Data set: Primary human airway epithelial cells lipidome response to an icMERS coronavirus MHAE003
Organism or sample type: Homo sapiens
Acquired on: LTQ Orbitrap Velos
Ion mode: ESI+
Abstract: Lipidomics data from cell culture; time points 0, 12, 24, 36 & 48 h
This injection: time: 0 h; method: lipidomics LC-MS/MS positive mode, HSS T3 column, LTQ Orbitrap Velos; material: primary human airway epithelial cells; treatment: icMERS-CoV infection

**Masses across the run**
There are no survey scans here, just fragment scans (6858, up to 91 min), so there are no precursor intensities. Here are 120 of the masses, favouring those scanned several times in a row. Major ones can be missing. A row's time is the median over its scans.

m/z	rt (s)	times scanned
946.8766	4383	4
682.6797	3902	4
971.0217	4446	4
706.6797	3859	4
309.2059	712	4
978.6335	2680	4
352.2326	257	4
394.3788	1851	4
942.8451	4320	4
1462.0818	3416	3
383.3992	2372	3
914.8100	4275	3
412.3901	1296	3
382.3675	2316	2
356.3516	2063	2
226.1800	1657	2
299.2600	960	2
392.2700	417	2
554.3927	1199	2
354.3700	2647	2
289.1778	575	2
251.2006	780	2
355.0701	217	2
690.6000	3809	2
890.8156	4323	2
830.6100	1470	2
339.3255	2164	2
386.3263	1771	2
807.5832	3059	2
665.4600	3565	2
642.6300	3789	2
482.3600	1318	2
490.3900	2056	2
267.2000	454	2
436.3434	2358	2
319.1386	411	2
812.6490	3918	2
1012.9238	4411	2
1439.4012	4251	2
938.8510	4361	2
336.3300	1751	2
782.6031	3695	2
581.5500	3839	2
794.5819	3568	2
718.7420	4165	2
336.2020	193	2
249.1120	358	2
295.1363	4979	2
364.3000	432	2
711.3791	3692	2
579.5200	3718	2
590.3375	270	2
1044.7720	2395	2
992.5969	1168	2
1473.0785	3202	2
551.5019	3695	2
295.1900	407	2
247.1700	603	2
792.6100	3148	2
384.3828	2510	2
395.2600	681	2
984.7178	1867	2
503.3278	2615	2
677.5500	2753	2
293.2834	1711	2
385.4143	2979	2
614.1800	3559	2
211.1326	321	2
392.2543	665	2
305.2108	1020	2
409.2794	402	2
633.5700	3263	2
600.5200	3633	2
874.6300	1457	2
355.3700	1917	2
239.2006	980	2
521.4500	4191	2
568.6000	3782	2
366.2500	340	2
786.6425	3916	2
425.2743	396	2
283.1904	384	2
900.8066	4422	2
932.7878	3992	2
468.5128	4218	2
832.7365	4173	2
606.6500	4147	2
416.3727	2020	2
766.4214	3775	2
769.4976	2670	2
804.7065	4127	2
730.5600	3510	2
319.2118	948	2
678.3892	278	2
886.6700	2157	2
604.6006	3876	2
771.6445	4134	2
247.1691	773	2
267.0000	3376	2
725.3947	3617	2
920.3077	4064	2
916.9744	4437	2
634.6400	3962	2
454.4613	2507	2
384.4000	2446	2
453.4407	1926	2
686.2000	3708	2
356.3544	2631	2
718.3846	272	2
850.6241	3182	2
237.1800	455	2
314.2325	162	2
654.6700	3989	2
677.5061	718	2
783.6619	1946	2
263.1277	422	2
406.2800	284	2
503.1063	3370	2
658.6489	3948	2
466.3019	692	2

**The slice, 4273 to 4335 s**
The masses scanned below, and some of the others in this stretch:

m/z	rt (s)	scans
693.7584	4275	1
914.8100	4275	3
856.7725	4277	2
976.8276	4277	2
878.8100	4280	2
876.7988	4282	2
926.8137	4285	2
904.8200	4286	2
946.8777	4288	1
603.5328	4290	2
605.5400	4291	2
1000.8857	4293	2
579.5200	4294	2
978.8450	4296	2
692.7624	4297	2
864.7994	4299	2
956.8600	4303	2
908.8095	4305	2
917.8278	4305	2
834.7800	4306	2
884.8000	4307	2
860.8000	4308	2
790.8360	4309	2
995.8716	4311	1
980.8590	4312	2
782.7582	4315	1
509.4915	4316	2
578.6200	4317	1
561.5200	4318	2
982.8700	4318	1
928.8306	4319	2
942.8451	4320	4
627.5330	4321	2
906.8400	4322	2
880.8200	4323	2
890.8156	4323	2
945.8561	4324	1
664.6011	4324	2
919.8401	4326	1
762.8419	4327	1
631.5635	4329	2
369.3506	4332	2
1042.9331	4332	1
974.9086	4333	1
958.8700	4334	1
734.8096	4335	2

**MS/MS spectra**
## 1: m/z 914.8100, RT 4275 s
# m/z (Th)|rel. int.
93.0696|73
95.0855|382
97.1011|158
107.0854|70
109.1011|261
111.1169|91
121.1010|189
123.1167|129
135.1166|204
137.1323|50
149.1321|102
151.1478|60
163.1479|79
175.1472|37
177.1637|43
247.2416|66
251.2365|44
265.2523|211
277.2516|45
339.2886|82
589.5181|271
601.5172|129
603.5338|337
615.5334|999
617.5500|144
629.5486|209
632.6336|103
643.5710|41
Level 3: TG 55:4 | C58H104O6 | [M+NH4]+. Only the total of carbons and double bonds is known.
Annotated peaks:
- 632.6336 C42H82NO2+
- 629.5486 C41H73O4+
- 617.5500 C40H73O4+
- 615.5334 C40H71O4+
- 603.5338 C39H71O4+
- 601.5172 C39H69O4+
- 589.5181 C38H69O4+
- 339.2886 C21H39O3+
- 277.2516 C19H33O+
- 265.2523 C18H33O+
- 251.2365 C17H31O+
- 247.2416 C18H31+
- 177.1637 C13H21+
- 163.1479 C12H19+
- 151.1478 C11H19+
- 149.1321 C11H17+
- 137.1323 C10H17+
- 135.1166 C10H15+
- 123.1167 C9H15+
- 121.1010 C9H13+
- 111.1169 C8H15+
- 109.1011 C8H13+
- 107.0854 C8H11+
- 97.1011 C7H13+
- 95.0855 C7H11+
- 93.0696 C7H9+

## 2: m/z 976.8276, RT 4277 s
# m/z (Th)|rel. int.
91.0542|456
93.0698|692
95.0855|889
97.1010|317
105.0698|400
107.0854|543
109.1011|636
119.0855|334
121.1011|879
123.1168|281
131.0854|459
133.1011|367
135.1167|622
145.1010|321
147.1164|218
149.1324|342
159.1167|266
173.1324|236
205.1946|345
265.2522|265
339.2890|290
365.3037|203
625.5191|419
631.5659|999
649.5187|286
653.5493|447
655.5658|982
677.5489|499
Lipid: TG 60:8 (C63H106O6, [M+NH4]+). Only the total of carbons and double bonds is known.
Annotated peaks:
- 677.5489 C45H73O4+
- 655.5658 C43H75O4+
- 653.5493 C43H73O4+
- 649.5187 C43H69O4+
- 631.5659 C41H75O4+
- 625.5191 C41H69O4+
- 365.3037 C23H41O3+
- 339.2890 C21H39O3+
- 265.2522 C18H33O+
- 205.1946 C15H25+
- 173.1324 C13H17+
- 159.1167 C12H15+
- 149.1324 C11H17+
- 147.1164 C11H15+
- 145.1010 C11H13+
- 135.1167 C10H15+
- 133.1011 C10H13+
- 131.0854 C10H11+
- 123.1168 C9H15+
- 121.1011 C9H13+
- 119.0855 C9H11+
- 109.1011 C8H13+
- 107.0854 C8H11+
- 105.0698 C8H9+
- 97.1010 C7H13+
- 95.0855 C7H11+
- 93.0698 C7H9+
- 91.0542 C7H7+

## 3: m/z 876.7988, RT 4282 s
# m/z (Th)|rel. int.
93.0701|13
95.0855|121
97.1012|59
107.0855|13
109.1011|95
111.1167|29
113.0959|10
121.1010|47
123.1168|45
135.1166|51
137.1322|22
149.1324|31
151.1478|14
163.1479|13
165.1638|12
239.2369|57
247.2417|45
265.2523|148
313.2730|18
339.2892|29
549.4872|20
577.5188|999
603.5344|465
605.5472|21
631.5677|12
Level 3: TG 52:2 | C55H102O6 | [M+NH4]+. Sum composition; the individual chains are not resolved.
Annotated peaks:
- 603.5344 C39H71O4+
- 577.5188 C37H69O4+
- 265.2523 C18H33O+
- 247.2417 C18H31+
- 239.2369 C16H31O+
- 135.1166 C10H15+
- 123.1168 C9H15+
- 121.1010 C9H13+
- 109.1011 C8H13+
- 97.1012 C7H13+
- 95.0855 C7H11+

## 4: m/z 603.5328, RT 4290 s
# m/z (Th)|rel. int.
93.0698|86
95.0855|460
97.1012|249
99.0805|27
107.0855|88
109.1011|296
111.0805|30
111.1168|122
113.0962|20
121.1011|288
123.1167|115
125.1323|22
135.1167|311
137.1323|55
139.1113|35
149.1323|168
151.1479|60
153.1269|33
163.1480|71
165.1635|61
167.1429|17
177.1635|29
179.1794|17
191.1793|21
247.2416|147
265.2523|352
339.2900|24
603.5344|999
Ion C39H71O4+, likely [M+H-H2O]+ of C39H72O5; structure open. Class: Glycerolipids.
Annotated peaks:
- 603.5344 C39H71O4+ (precursor)
- 339.2900 C21H39O3+
- 265.2523 C18H33O+
- 247.2416 C18H31+
- 191.1793 C14H23+
- 177.1635 C13H21+
- 165.1635 C12H21+
- 163.1480 C12H19+
- 153.1269 C10H17O+
- 151.1479 C11H19+
- 149.1323 C11H17+
- 139.1113 C9H15O+
- 137.1323 C10H17+
- 135.1167 C10H15+
- 125.1323 C9H17+
- 123.1167 C9H15+
- 121.1011 C9H13+
- 113.0962 C7H13O+
- 111.1168 C8H15+
- 111.0805 C7H11O+
- 109.1011 C8H13+
- 107.0855 C8H11+
- 99.0805 C6H11O+
- 97.1012 C7H13+
- 95.0855 C7H11+
- 93.0698 C7H9+

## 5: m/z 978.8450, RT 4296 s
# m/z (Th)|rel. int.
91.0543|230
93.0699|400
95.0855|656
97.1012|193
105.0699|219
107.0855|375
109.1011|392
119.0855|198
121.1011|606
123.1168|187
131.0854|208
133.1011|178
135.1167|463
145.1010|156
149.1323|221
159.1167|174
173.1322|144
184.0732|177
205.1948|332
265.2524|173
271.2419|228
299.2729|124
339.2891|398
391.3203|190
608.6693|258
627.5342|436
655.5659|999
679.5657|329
Composition C63H112NO6+; not identified further. Class: Glycerolipids.
Annotated peaks:
- 679.5657 C45H75O4+
- 655.5659 C43H75O4+
- 627.5342 C41H71O4+
- 608.6693 C41H86NO+
- 391.3203 C25H43O3+
- 339.2891 C21H39O3+
- 299.2729 C22H35+
- 271.2419 C20H31+
- 265.2524 C18H33O+
- 205.1948 C15H25+
- 173.1322 C13H17+
- 159.1167 C12H15+
- 149.1323 C11H17+
- 145.1010 C11H13+
- 135.1167 C10H15+
- 133.1011 C10H13+
- 131.0854 C10H11+
- 123.1168 C9H15+
- 121.1011 C9H13+
- 119.0855 C9H11+
- 109.1011 C8H13+
- 107.0855 C8H11+
- 105.0699 C8H9+
- 97.1012 C7H13+
- 95.0855 C7H11+
- 93.0699 C7H9+
- 91.0543 C7H7+

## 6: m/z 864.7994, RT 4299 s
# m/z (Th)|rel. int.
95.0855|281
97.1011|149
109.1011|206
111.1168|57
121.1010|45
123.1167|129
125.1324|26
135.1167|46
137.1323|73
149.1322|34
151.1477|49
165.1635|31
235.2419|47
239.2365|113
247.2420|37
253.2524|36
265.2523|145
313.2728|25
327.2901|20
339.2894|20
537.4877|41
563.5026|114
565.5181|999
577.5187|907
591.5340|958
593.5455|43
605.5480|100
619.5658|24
Lipid: TG 51:1 (C54H102O6, [M+NH4]+).
Annotated peaks:
- 605.5480 C39H73O4+
- 591.5340 C38H71O4+
- 577.5187 C37H69O4+
- 565.5181 C36H69O4+
- 563.5026 C36H67O4+
- 537.4877 C34H65O4+
- 265.2523 C18H33O+
- 239.2365 C16H31O+
- 235.2419 C17H31+
- 151.1477 C11H19+
- 137.1323 C10H17+
- 135.1167 C10H15+
- 123.1167 C9H15+
- 121.1010 C9H13+
- 111.1168 C8H15+
- 109.1011 C8H13+
- 97.1011 C7H13+
- 95.0855 C7H11+

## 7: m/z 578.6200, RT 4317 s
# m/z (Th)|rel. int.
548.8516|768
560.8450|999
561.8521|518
Ion formula probably C39H80NO+. This scan alone may not settle the call.

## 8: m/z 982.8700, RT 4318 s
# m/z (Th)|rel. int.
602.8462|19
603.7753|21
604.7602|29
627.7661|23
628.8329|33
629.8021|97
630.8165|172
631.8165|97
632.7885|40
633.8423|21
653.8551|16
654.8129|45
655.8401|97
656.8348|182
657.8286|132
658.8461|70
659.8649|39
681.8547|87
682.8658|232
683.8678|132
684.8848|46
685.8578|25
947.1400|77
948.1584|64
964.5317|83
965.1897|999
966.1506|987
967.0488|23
Ion formula probably C63H114NO6+. The selected precursor is its M+2 isotope peak.

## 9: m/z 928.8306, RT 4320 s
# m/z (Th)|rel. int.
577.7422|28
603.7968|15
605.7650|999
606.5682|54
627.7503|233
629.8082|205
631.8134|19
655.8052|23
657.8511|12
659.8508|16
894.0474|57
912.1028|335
Ion formula probably C59H110NO6+. This scan alone may not settle the call.

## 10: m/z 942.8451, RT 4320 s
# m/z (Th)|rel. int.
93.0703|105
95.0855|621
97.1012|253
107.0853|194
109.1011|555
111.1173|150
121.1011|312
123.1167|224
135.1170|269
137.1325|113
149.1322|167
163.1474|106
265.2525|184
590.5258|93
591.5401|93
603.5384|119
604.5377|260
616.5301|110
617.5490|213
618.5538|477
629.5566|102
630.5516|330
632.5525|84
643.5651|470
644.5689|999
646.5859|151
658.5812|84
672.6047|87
Level 3: TG 57:4 | C60H108O6 | [M+NH4]+. Sum composition; the individual chains are not resolved.
Annotated peaks:
- 646.5859 C42H78O4+•
- 643.5651 C42H75O4+
- 617.5490 C40H73O4+
- 616.5301 C39H70NO4+
- 265.2525 C18H33O+
- 163.1474 C12H19+
- 149.1322 C11H17+
- 137.1325 C10H17+
- 135.1170 C10H15+
- 123.1167 C9H15+
- 121.1011 C9H13+
- 111.1173 C8H15+
- 109.1011 C8H13+
- 107.0853 C8H11+
- 97.1012 C7H13+
- 95.0855 C7H11+
- 93.0703 C7H9+

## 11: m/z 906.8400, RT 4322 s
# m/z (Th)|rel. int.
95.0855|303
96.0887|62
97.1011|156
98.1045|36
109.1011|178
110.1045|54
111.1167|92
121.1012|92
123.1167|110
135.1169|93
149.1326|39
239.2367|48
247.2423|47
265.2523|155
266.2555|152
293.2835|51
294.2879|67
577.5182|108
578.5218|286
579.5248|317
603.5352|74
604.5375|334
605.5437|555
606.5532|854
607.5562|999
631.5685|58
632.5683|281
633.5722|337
Ion formula probably C57H110NO6+. The selected precursor is its M+2 isotope peak.

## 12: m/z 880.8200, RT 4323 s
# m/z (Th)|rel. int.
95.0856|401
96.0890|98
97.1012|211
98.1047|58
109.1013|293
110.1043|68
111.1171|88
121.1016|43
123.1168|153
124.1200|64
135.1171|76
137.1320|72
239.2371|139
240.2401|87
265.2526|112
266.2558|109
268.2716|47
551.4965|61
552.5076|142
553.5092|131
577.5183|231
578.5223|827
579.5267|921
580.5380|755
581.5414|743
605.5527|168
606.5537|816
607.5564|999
Low-mass fragments fit 137.1320 C10H17+, 135.1171 C10H15+, 123.1168 C9H15+, 111.1171 C8H15+, 109.1013 C8H13+, 97.1012 C7H13+, 95.0856 C7H11+. No confident formula. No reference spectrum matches.

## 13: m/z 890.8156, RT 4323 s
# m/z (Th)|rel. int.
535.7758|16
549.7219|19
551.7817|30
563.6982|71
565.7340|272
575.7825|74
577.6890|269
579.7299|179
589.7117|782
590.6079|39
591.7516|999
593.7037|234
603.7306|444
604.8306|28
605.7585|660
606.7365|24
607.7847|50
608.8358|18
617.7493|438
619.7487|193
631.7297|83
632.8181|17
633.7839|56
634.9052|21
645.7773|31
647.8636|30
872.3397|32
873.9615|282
Ion formula probably C56H108NO6+.

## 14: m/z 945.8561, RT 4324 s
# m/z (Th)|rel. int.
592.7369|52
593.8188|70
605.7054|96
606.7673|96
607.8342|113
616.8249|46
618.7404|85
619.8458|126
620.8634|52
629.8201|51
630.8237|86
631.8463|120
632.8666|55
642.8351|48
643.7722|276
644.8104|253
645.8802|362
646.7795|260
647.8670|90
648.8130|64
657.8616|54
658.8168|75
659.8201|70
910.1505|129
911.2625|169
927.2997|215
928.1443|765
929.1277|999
Ion formula probably C59H113N2O6+. This ion alone may not settle the call. Some main peaks are unassigned, so the spectrum may be mixed.

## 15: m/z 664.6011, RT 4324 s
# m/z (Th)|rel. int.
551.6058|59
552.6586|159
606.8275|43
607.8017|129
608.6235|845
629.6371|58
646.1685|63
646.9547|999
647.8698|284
Likely inorganic or metal-containing ion. This scan alone may not settle the call.

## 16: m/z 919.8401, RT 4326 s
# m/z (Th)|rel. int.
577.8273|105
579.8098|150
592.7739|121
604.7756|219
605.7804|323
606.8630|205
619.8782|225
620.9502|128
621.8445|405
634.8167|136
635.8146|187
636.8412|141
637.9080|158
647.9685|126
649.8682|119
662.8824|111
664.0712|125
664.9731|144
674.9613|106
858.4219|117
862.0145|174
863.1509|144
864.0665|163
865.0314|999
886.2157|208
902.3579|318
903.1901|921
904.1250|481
Ion formula probably C57H111N2O6+. This ion alone may not settle the call.

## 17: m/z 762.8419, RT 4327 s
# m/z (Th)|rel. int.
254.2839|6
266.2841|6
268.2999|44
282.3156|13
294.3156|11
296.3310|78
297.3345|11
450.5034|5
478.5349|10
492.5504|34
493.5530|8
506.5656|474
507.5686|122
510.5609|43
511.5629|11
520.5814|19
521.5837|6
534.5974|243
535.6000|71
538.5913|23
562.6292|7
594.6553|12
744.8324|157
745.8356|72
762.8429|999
Tentatively hexadecyl-hydroxy-dioctadecylazanium, CCCCCCCCCCCCCCCCCC[N+](O)(CCCCCCCCCCCCCCCC)CCCCCCCCCCCCCCCCCC or a related isomer (C52H108NO, [M]+).
Annotated peaks:
- 762.8429 C52H108NO+ (precursor)
- 744.8324 C52H106N+ (H2O lost)
- 538.5913 C36H76NO+
- 534.5974 C37H76N+
- 510.5609 C34H72NO+
- 506.5656 C35H72N+
- 492.5504 C34H70N+
- 296.3310 C20H42N+
- 268.2999 C18H38N+

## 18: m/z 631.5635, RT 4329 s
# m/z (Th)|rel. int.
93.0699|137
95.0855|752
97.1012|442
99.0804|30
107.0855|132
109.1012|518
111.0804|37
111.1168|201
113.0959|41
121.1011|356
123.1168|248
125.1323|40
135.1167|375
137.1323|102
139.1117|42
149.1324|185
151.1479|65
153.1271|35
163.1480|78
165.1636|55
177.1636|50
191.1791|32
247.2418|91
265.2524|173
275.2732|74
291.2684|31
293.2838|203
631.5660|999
Composition C41H75O4+; not identified further. Class: Glycerolipids.
Annotated peaks:
- 631.5660 C41H75O4+ (precursor)
- 293.2838 C20H37O+
- 291.2684 C20H35O+
- 275.2732 C20H35+
- 265.2524 C18H33O+
- 247.2418 C18H31+
- 191.1791 C14H23+
- 177.1636 C13H21+
- 165.1636 C12H21+
- 163.1480 C12H19+
- 153.1271 C10H17O+
- 151.1479 C11H19+
- 149.1324 C11H17+
- 139.1117 C9H15O+
- 137.1323 C10H17+
- 135.1167 C10H15+
- 125.1323 C9H17+
- 123.1168 C9H15+
- 121.1011 C9H13+
- 113.0959 C7H13O+
- 111.1168 C8H15+
- 111.0804 C7H11O+
- 109.1012 C8H13+
- 107.0855 C8H11+
- 99.0804 C6H11O+
- 97.1012 C7H13+
- 95.0855 C7H11+
- 93.0699 C7H9+

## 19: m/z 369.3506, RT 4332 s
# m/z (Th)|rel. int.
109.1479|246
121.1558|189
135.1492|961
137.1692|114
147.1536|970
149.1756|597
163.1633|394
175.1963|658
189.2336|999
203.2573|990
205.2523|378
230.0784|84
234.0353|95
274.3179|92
Composition C27H45+; not identified further. This scan alone may not settle the call. Some main peaks are unassigned, so the spectrum may be mixed.

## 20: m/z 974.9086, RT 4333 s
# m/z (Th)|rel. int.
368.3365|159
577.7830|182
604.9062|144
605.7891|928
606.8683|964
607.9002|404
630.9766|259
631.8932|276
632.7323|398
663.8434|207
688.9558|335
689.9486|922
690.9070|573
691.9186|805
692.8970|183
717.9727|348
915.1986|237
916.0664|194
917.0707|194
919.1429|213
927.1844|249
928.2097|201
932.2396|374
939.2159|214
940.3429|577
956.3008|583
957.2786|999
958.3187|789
Ion formula probably C62H120NO6+.

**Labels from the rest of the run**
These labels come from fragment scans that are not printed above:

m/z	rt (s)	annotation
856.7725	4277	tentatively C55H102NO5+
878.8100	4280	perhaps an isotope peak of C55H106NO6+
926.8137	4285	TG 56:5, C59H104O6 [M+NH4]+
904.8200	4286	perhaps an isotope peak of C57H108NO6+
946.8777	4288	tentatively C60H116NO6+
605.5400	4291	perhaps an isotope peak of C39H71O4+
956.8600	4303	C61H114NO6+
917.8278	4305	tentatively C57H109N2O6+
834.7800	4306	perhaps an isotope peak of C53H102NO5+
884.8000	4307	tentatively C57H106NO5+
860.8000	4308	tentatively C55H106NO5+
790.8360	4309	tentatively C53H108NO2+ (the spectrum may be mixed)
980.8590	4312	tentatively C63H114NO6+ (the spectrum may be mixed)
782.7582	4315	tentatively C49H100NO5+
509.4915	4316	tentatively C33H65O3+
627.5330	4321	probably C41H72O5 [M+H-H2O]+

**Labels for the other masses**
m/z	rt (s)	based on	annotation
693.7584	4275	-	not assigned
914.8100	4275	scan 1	TG 55:4, C58H104O6 [M+NH4]+
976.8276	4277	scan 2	TG 60:8, C63H106O6 [M+NH4]+
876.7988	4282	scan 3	TG 52:2, C55H102O6 [M+NH4]+
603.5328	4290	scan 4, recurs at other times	probably C39H72O5 [M+H-H2O]+ (perhaps background, or a peak's tail)
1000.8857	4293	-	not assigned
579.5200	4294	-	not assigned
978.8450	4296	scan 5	C63H112NO6+
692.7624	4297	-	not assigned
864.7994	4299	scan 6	TG 51:1, C54H102O6 [M+NH4]+
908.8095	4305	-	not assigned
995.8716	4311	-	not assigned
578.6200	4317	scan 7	tentatively C39H80NO+
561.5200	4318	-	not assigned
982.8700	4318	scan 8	perhaps an isotope peak of C63H114NO6+
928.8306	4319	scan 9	tentatively C59H110NO6+
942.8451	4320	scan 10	TG 57:4, C60H108O6 [M+NH4]+
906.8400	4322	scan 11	perhaps an isotope peak of C57H110NO6+
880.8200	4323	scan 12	not assigned
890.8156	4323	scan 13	tentatively C56H108NO6+
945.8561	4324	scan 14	tentatively C59H113N2O6+ (the spectrum may be mixed)
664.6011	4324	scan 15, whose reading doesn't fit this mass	not assigned
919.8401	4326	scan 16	tentatively C57H111N2O6+
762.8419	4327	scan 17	tentatively hexadecyl-hydroxy-dioctadecylazanium or an isomer, C52H108NO [M]+, usually a lab contaminant
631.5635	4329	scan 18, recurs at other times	C41H75O4+ (perhaps background, or a peak's tail)
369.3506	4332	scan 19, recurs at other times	probably C27H45+ (the spectrum may be mixed) (perhaps background, or a peak's tail)
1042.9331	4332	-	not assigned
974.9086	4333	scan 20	tentatively C62H120NO6+
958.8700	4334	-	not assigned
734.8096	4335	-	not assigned